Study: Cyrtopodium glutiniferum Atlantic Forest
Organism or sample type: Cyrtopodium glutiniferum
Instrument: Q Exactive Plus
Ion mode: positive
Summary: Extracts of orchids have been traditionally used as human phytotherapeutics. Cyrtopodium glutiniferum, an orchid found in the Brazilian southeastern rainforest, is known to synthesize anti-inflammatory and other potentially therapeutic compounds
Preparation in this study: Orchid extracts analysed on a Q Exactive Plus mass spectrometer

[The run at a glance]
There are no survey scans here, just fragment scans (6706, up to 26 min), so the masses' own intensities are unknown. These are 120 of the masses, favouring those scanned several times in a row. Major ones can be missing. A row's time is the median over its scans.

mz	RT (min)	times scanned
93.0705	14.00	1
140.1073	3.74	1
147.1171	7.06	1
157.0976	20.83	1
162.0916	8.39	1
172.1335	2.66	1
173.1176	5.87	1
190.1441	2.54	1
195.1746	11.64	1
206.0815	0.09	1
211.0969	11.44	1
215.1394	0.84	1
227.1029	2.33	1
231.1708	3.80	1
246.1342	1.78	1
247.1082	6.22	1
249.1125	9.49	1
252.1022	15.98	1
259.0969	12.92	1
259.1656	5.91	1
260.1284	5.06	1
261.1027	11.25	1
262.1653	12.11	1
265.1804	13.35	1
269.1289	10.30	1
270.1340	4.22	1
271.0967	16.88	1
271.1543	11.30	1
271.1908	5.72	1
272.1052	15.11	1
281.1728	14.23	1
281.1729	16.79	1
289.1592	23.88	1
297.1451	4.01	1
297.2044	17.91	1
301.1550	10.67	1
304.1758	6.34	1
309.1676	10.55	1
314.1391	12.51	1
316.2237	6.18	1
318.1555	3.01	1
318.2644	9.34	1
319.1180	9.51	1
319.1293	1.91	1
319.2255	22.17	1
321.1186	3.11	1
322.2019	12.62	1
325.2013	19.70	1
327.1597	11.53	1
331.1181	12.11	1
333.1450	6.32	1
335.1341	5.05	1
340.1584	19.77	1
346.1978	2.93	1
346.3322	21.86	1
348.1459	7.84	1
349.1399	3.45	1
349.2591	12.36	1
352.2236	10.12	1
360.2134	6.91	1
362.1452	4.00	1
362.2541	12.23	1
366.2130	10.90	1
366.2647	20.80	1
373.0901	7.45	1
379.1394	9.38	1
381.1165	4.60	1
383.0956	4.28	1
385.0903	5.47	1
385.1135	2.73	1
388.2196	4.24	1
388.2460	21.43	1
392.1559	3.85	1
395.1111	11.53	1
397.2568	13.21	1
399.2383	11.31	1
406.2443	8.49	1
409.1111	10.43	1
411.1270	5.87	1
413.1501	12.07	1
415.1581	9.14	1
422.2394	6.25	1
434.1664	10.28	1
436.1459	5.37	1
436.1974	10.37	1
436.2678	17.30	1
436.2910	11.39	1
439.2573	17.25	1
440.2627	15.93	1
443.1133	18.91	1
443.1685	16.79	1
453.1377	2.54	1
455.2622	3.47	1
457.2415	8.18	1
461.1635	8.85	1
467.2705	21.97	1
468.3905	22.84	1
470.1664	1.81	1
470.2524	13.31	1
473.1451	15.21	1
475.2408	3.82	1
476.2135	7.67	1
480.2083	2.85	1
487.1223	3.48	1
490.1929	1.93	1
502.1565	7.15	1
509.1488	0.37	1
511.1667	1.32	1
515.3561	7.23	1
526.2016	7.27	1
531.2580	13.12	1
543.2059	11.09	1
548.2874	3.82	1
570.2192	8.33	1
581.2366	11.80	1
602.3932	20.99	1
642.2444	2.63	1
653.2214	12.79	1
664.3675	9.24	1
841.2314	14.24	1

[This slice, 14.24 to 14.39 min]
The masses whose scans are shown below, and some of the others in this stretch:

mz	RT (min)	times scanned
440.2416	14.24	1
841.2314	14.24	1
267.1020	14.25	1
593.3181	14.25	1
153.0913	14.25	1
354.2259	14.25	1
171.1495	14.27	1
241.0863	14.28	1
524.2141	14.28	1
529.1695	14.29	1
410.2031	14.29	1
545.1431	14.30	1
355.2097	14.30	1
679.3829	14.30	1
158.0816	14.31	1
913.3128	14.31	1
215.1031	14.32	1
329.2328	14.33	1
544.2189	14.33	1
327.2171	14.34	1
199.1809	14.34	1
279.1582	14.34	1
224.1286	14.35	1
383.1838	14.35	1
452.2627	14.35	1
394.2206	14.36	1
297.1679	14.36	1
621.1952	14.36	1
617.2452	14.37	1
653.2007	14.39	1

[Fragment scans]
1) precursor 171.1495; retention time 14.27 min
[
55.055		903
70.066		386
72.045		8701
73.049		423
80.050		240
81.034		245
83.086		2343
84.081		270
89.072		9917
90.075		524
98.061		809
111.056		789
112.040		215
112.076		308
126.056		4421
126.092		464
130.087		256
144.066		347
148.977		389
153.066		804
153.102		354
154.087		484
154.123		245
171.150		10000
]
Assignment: Ion C9H19N2O+, likely [M+H]+ of C9H18N2O; structure open. (p = 0.95).
Candidates for C9H18N2O [M+H]+, with the chance of each:
- 3-Cyclohexyl-1,1-dimethylurea, CN(C)C(=O)NC1CCCCC1: 20%
- not listed: 80%
Peak formulas, by exact mass:
- 55.055 C4H7+
- 72.045 C3H6NO+ loss of C6H13N
- 83.086 C6H11+ loss of C3H8N2O
- 89.072 C3H9N2O+ loss of C6H10
- 98.061 C5H8NO+ loss of C4H11N
- 126.092 C7H12NO+ loss of C2H7N
- 171.150 precursor

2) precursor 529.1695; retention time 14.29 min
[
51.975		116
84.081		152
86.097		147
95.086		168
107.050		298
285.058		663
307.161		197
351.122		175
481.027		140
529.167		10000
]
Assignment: Low-mass fragments fit 107.050 C7H7O+, 95.086 C7H11+, 86.097 C5H12N+, 84.081 C5H10N+. Often a marker: 86.097 (leucine or isoleucine immonium), 84.081 (lysine or pipecolate immonium); isomers are possible.

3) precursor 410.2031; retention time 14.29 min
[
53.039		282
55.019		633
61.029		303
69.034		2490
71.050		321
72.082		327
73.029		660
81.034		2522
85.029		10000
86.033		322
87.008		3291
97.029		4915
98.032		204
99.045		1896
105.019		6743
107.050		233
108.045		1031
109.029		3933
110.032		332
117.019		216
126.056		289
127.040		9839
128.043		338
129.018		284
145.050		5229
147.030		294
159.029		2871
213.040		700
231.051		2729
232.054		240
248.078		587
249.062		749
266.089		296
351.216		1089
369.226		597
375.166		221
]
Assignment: Ion C17H32NO10+, likely [M+NH4]+ of C17H28O10; structure open. (p = 0.90).
Candidates for C17H28O10 [M+NH4]+, with the chance of each:
- CCCCCCCC(=O)OC1OC(COC(=O)CC(=O)O)C(O)C(O)C1O (in silico): 19%
- not listed: 81%
Peak formulas, by exact mass:
- 55.019 C3H3O+
- 69.034 C4H5O+
- 73.029 C3H5O2+
- 81.034 C5H5O+
- 85.029 C4H5O2+
- 87.008 C3H3O3+
- 97.029 C5H5O2+
- 99.045 C5H7O2+
- 105.019 C3H5O4+
- 109.029 C6H5O2+
- 127.040 C6H7O3+
- 145.050 C6H9O4+
- 159.029 C6H7O5+
- 213.040 C9H9O6+
- 248.078 C9H14NO7+
- 249.062 C9H13O8+

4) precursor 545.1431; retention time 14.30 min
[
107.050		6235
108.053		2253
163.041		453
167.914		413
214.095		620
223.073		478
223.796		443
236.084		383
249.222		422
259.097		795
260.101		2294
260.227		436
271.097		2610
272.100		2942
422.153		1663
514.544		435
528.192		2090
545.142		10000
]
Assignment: Composition C25H30KO11+; not identified further. This ion alone may not settle the call.

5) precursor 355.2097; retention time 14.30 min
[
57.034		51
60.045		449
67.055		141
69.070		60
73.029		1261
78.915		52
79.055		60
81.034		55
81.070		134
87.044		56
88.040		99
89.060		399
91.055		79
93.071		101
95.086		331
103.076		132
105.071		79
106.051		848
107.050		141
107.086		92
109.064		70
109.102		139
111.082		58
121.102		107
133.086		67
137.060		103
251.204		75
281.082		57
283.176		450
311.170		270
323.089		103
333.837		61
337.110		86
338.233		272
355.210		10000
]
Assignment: Tentative composition C17H32NaO6+. (p = 0.65).
Peak formulas, by exact mass:
- 57.034 C3H5O+
- 67.055 C5H7+
- 69.070 C5H9+
- 73.029 C3H5O2+
- 79.055 C6H7+
- 81.034 C5H5O+
- 81.070 C6H9+
- 87.044 C4H7O2+
- 89.060 C4H9O2+
- 91.055 C7H7+
- 93.071 C7H9+
- 95.086 C7H11+
- 103.076 C5H11O2+
- 105.071 C8H9+
- 107.050 C7H7O+
- 107.086 C8H11+
- 109.102 C8H13+
- 111.082 C7H11O+
- 121.102 C9H13+
- 133.086 C6H13O3+
- 137.060 C8H9O2+
- 355.210 precursor

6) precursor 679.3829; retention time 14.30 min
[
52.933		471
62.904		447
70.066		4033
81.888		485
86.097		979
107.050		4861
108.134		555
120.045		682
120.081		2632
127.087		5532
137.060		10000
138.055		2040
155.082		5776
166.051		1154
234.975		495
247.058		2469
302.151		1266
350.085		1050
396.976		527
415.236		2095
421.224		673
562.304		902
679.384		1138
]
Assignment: Low-mass fragments fit 155.082 C7H11N2O2+, 127.087 C6H11N2O+, 120.081 C8H10N+, 107.050 C7H7O+, 86.097 C5H12N+, 70.066 C4H8N+. Often a marker: 120.081 (phenylalanine immonium), 70.066 (proline immonium); isomers are possible.

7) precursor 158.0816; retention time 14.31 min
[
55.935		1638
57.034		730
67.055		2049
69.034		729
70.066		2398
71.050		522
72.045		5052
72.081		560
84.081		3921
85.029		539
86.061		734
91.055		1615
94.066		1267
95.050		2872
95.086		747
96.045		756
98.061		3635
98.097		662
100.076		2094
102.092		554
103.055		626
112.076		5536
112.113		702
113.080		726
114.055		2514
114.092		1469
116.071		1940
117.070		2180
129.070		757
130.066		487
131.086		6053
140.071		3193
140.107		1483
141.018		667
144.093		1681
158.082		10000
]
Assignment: Ion C7H12NO3+, likely [M+H]+ of C7H11NO3; structure open. (p = 0.75).
Peak formulas, by exact mass:
- 57.034 C3H5O+
- 67.055 C5H7+ loss of C2H5NO3
- 69.034 C4H5O+ loss of C3H7NO2
- 70.066 C4H8N+ loss of C3H4O3
- 71.050 C4H7O+ loss of C3H5NO2
- 72.045 C3H6NO+ loss of C4H6O2
- 72.081 C4H10N+ loss of C3H2O3
- 84.081 C5H10N+ loss of C2H2O3
- 85.029 C4H5O2+ loss of C3H7NO
- 86.061 C4H8NO+ loss of C3H4O2
- 94.066 C6H8N+ loss of CH2O2 + H2O
- 95.050 C6H7O+ loss of CH5NO2
- 96.045 C5H6NO+ loss of C2H6O2
- 98.061 C5H8NO+ loss of C2H4O2
- 100.076 C5H10NO+ loss of C2H2O2
- 102.092 C5H12NO+ loss of C2O2
- 112.076 C6H10NO+ loss of CH2O2
- 114.055 C5H8NO2+ loss of C2H4O
- 114.092 C6H12NO+ loss of CO2
- 116.071 C5H10NO2+ loss of C2H2O
- 140.071 C7H10NO2+ loss of H2O
- 158.082 precursor

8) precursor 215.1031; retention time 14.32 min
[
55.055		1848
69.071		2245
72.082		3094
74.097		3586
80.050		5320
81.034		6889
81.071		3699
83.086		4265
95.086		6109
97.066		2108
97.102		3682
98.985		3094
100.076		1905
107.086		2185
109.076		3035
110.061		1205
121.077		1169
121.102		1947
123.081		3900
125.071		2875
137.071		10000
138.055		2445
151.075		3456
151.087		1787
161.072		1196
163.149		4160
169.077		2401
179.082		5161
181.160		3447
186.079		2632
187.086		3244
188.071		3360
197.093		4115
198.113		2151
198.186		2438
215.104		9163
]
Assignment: Tentative composition C9H15N2O4+. (p = 0.65).
Peak formulas, by exact mass:
- 55.055 C4H7+
- 69.071 C5H9+
- 72.082 C4H10N+
- 74.097 C4H12N+
- 80.050 C5H6N+
- 81.034 C5H5O+
- 81.071 C6H9+
- 83.086 C6H11+
- 95.086 C7H11+
- 97.066 C6H9O+
- 97.102 C7H13+
- 100.076 C5H10NO+
- 107.086 C8H11+
- 109.076 C6H9N2+
- 110.061 C6H8NO+
- 121.077 C7H9N2+ loss of C2H6O4
- 123.081 C8H11O+ loss of CH4N2O3
- 125.071 C6H9N2O+ loss of C3H6O3
- 137.071 C7H9N2O+ loss of C2H6O3
- 138.055 C7H8NO2+ loss of C2H7NO2
- 151.087 C8H11N2O+ loss of CH2O2 + H2O
- 161.072 C9H9N2O+ loss of 3 H2O
- 179.082 C9H11N2O2+ loss of 2 H2O
- 197.093 C9H13N2O3+ loss of H2O
- 215.104 precursor

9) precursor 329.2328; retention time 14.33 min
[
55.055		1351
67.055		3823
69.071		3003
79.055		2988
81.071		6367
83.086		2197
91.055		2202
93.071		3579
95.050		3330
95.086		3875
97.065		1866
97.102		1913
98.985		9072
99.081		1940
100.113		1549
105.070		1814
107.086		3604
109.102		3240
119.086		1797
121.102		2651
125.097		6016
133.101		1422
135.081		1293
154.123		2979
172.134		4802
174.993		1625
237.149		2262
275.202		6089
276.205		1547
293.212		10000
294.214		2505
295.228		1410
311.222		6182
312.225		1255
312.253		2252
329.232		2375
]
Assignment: A weak lead: FA 18:2;O3, C18H32O5, [M+H]+. (p = 0.55).
Peak formulas, by exact mass:
- 55.055 C4H7+
- 67.055 C5H7+
- 69.071 C5H9+
- 79.055 C6H7+
- 81.071 C6H9+
- 83.086 C6H11+
- 91.055 C7H7+
- 93.071 C7H9+
- 95.050 C6H7O+
- 95.086 C7H11+
- 97.065 C6H9O+
- 97.102 C7H13+
- 99.081 C6H11O+
- 105.070 C8H9+
- 107.086 C8H11+
- 109.102 C8H13+
- 119.086 C9H11+
- 121.102 C9H13+
- 125.097 C8H13O+
- 133.101 C10H13+
- 135.081 C9H11O+
- 275.202 C18H27O2+ loss of 3 H2O
- 293.212 C18H29O3+ loss of 2 H2O
- 329.232 precursor

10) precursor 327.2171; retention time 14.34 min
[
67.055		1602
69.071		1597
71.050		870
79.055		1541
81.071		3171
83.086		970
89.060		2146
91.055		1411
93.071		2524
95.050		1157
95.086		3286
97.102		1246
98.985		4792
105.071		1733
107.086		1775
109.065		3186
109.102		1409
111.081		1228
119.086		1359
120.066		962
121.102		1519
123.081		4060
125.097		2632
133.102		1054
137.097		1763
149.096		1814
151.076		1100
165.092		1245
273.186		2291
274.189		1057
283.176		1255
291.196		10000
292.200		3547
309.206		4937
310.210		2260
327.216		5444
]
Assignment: Losses from the precursor: H2O to 309.206, 2 H2O to 291.196, 3 H2O to 273.186. Low-mass fragments fit 149.096 C10H13O+, 137.097 C9H13O+, 133.102 C10H13+, 125.097 C8H13O+, 123.081 C8H11O+, 121.102 C9H13+, 120.066 C4H10NO3+, 119.086 C9H11+, 111.081 C7H11O+, 109.102 C8H13+, 109.065 C7H9O+, 107.086 C8H11+, 105.071 C8H9+, 97.102 C7H13+, 95.086 C7H11+, 95.050 C6H7O+, 93.071 C7H9+, 91.055 C7H7+, 89.060 C4H9O2+, 83.086 C6H11+, 81.071 C6H9+, 79.055 C6H7+, 71.050 C4H7O+. Often a marker: 89.060 (polyethylene glycol unit); isomers are possible.

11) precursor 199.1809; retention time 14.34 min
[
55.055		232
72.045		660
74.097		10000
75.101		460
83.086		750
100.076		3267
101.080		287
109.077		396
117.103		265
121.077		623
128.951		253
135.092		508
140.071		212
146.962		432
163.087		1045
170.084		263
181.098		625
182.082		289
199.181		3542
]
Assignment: Ion C11H23N2O+, likely [M+H]+ of C11H22N2O; structure open. (p = 0.98). Class: Organic carbonic acids and derivatives.
Candidates for C11H22N2O [M+H]+, with the chance of each:
- 3-cyclohexyl-1,1-diethylurea, CCN(CC)C(=O)NC1CCCCC1: 17%
- 3-(cyclopentylmethyl)-1,1-diethylurea, CCN(CC)C(=O)NCC1CCCC1: 5%
- not listed: 78%
Peak formulas, by exact mass:
- 72.045 C3H6NO+
- 74.097 C4H12N+
- 83.086 C6H11+
- 100.076 C5H10NO+ loss of C6H13N
- 199.181 precursor

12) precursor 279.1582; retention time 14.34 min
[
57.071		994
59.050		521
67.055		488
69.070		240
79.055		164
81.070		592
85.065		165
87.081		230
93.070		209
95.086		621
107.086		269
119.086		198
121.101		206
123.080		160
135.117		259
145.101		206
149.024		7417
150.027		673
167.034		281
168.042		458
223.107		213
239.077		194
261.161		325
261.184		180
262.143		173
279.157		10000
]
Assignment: Low-mass fragments fit 149.024 C8H5O3+, 95.086 C7H11+, 81.070 C6H9+, 67.055 C5H7+, 59.050 C3H7O+. Often a marker: 149.024 (phthalate); isomers are possible.

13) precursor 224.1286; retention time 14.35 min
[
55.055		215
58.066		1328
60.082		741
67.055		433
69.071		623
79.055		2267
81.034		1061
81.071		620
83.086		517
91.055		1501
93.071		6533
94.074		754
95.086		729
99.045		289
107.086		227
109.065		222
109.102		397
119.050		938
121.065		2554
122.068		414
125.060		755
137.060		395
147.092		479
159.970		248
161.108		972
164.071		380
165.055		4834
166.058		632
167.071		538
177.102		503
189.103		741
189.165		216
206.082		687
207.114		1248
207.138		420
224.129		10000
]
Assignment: Composition C12H18NO3+; not identified further. (p = 1.00).
Candidates for C12H18NO3 [M]+, with the chance of each:
- tyrosine betaine, C[N+](C)(C)C(Cc1ccc(O)cc1)C(=O)O: 10%
- C[N+](C)(C)CC(OC(=O)O)c1ccccc1 (in silico): 5%
- not listed: 85%
Peak formulas, by exact mass:
- 58.066 C3H8N+
- 60.082 C3H10N+
- 67.055 C5H7+
- 69.071 C5H9+
- 79.055 C6H7+
- 81.034 C5H5O+
- 81.071 C6H9+
- 83.086 C6H11+
- 91.055 C7H7+
- 93.071 C7H9+
- 95.086 C7H11+
- 99.045 C5H7O2+
- 109.102 C8H13+
- 119.050 C8H7O+
- 121.065 C8H9O+
- 125.060 C7H9O2+ loss of C5H9NO
- 137.060 C8H9O2+ loss of C4H9NO
- 164.071 C9H10NO2+ loss of C3H8O
- 165.055 C9H9O3+ loss of C3H9N
- 167.071 C9H11O3+ loss of C3H7N
- 224.129 precursor

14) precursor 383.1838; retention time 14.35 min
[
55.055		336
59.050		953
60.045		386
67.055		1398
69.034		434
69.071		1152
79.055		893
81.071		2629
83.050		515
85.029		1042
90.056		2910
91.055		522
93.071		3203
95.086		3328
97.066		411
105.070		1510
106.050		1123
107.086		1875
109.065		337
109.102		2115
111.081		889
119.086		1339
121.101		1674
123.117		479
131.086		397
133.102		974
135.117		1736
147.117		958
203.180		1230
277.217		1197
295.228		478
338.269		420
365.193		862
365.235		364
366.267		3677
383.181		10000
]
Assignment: Low-mass fragments fit 147.117 C11H15+, 135.117 C10H15+, 133.102 C10H13+, 131.086 C10H11+, 121.101 C9H13+, 119.086 C9H11+, 111.081 C7H11O+, 109.102 C8H13+, 109.065 C7H9O+, 107.086 C8H11+, 106.050 C3H8NO3+, 105.070 C8H9+, 97.066 C6H9O+, 95.086 C7H11+, 93.071 C7H9+, 91.055 C7H7+, 90.056 C3H8NO2+, 85.029 C4H5O2+, 83.050 C5H7O+, 81.071 C6H9+, 79.055 C6H7+, 69.071 C5H9+, 69.034 C4H5O+, 67.055 C5H7+, 59.050 C3H7O+, 55.055 C4H7+.

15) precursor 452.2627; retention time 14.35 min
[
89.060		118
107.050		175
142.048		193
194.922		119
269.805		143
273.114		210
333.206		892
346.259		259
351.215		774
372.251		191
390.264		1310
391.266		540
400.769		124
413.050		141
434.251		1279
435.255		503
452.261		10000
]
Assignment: Low-mass fragments fit 107.050 C7H7O+, 89.060 C4H9O2+.

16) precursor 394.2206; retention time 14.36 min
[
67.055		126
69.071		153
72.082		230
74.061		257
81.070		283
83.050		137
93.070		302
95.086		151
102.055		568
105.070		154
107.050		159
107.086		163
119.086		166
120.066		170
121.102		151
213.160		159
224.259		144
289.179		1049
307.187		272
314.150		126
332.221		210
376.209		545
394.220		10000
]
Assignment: Ion C19H33NNaO6+, likely [M+Na]+ of C19H33NO6; structure open. (p = 0.94).
Peak formulas, by exact mass:
- 67.055 C5H7+
- 69.071 C5H9+
- 72.082 C4H10N+
- 74.061 C3H8NO+
- 81.070 C6H9+
- 83.050 C5H7O+
- 93.070 C7H9+
- 95.086 C7H11+
- 102.055 C4H8NO2+
- 105.070 C8H9+
- 107.050 C7H7O+
- 107.086 C8H11+
- 119.086 C9H11+
- 120.066 C4H10NO3+
- 121.102 C9H13+
- 289.179 C16H26NaO3+
- 332.221 C18H31NNaO3+ loss of CH2O3
- 394.220 precursor

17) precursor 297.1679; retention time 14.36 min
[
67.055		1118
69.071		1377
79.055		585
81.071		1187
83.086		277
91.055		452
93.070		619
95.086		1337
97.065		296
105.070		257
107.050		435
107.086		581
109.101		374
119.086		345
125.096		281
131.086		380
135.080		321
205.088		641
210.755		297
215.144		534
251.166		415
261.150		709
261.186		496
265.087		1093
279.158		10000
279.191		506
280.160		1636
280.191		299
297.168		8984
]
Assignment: Ion C14H26NaO5+, likely [M+Na]+ of C14H26O5; structure open. (p = 0.80).
Peak formulas, by exact mass:
- 67.055 C5H7+
- 69.071 C5H9+
- 79.055 C6H7+
- 81.071 C6H9+
- 91.055 C7H7+
- 93.070 C7H9+
- 95.086 C7H11+
- 107.050 C7H7O+
- 107.086 C8H11+
- 279.158 C14H24NaO4+ loss of H2O
- 297.168 precursor

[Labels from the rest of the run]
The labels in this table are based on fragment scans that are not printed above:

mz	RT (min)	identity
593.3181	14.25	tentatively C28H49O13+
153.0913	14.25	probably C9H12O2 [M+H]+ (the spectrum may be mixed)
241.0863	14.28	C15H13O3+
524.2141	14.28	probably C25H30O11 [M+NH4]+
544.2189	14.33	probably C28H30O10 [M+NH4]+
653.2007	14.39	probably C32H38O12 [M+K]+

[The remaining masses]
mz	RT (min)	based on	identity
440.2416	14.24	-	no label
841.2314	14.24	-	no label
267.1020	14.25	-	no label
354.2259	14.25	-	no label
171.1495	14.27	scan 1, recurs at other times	probably C9H18N2O [M+H]+ (perhaps background, or a peak's tail)
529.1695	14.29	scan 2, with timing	probably [M+Na]+ of the molecule that gives 524.2141 (C25H30O11)
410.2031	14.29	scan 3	probably C17H28O10 [M+NH4]+
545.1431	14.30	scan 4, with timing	probably [M+K]+ of the molecule that gives 524.2141 (C25H30O11)
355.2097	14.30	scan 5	tentatively C17H32NaO6+
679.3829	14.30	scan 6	no label
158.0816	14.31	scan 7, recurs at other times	probably C7H11NO3 [M+H]+ (perhaps background, or a peak's tail)
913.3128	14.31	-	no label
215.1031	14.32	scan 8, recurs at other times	tentatively C9H15N2O4+ (perhaps background, or a peak's tail)
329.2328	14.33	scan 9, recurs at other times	tentatively FA 18:2;O3, C18H32O5 [M+H]+ (perhaps background, or a peak's tail)
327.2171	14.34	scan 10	no label
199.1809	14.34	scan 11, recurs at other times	probably C11H22N2O [M+H]+ (perhaps background, or a peak's tail)
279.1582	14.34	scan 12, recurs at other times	no label (perhaps background, or a peak's tail)
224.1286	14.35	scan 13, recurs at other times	C12H18NO3+ (perhaps background, or a peak's tail)
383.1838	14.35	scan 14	no label
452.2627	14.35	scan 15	no label
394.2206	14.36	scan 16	probably C19H33NO6 [M+Na]+
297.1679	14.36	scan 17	probably C14H26O5 [M+Na]+
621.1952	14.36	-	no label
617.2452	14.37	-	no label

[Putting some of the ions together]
- At 14.28 min, 3 masses probably come from one molecule, C25H30O11: 524.2141 [M+NH4]+, 529.1695 [M+Na]+ and 545.1431 [M+K]+.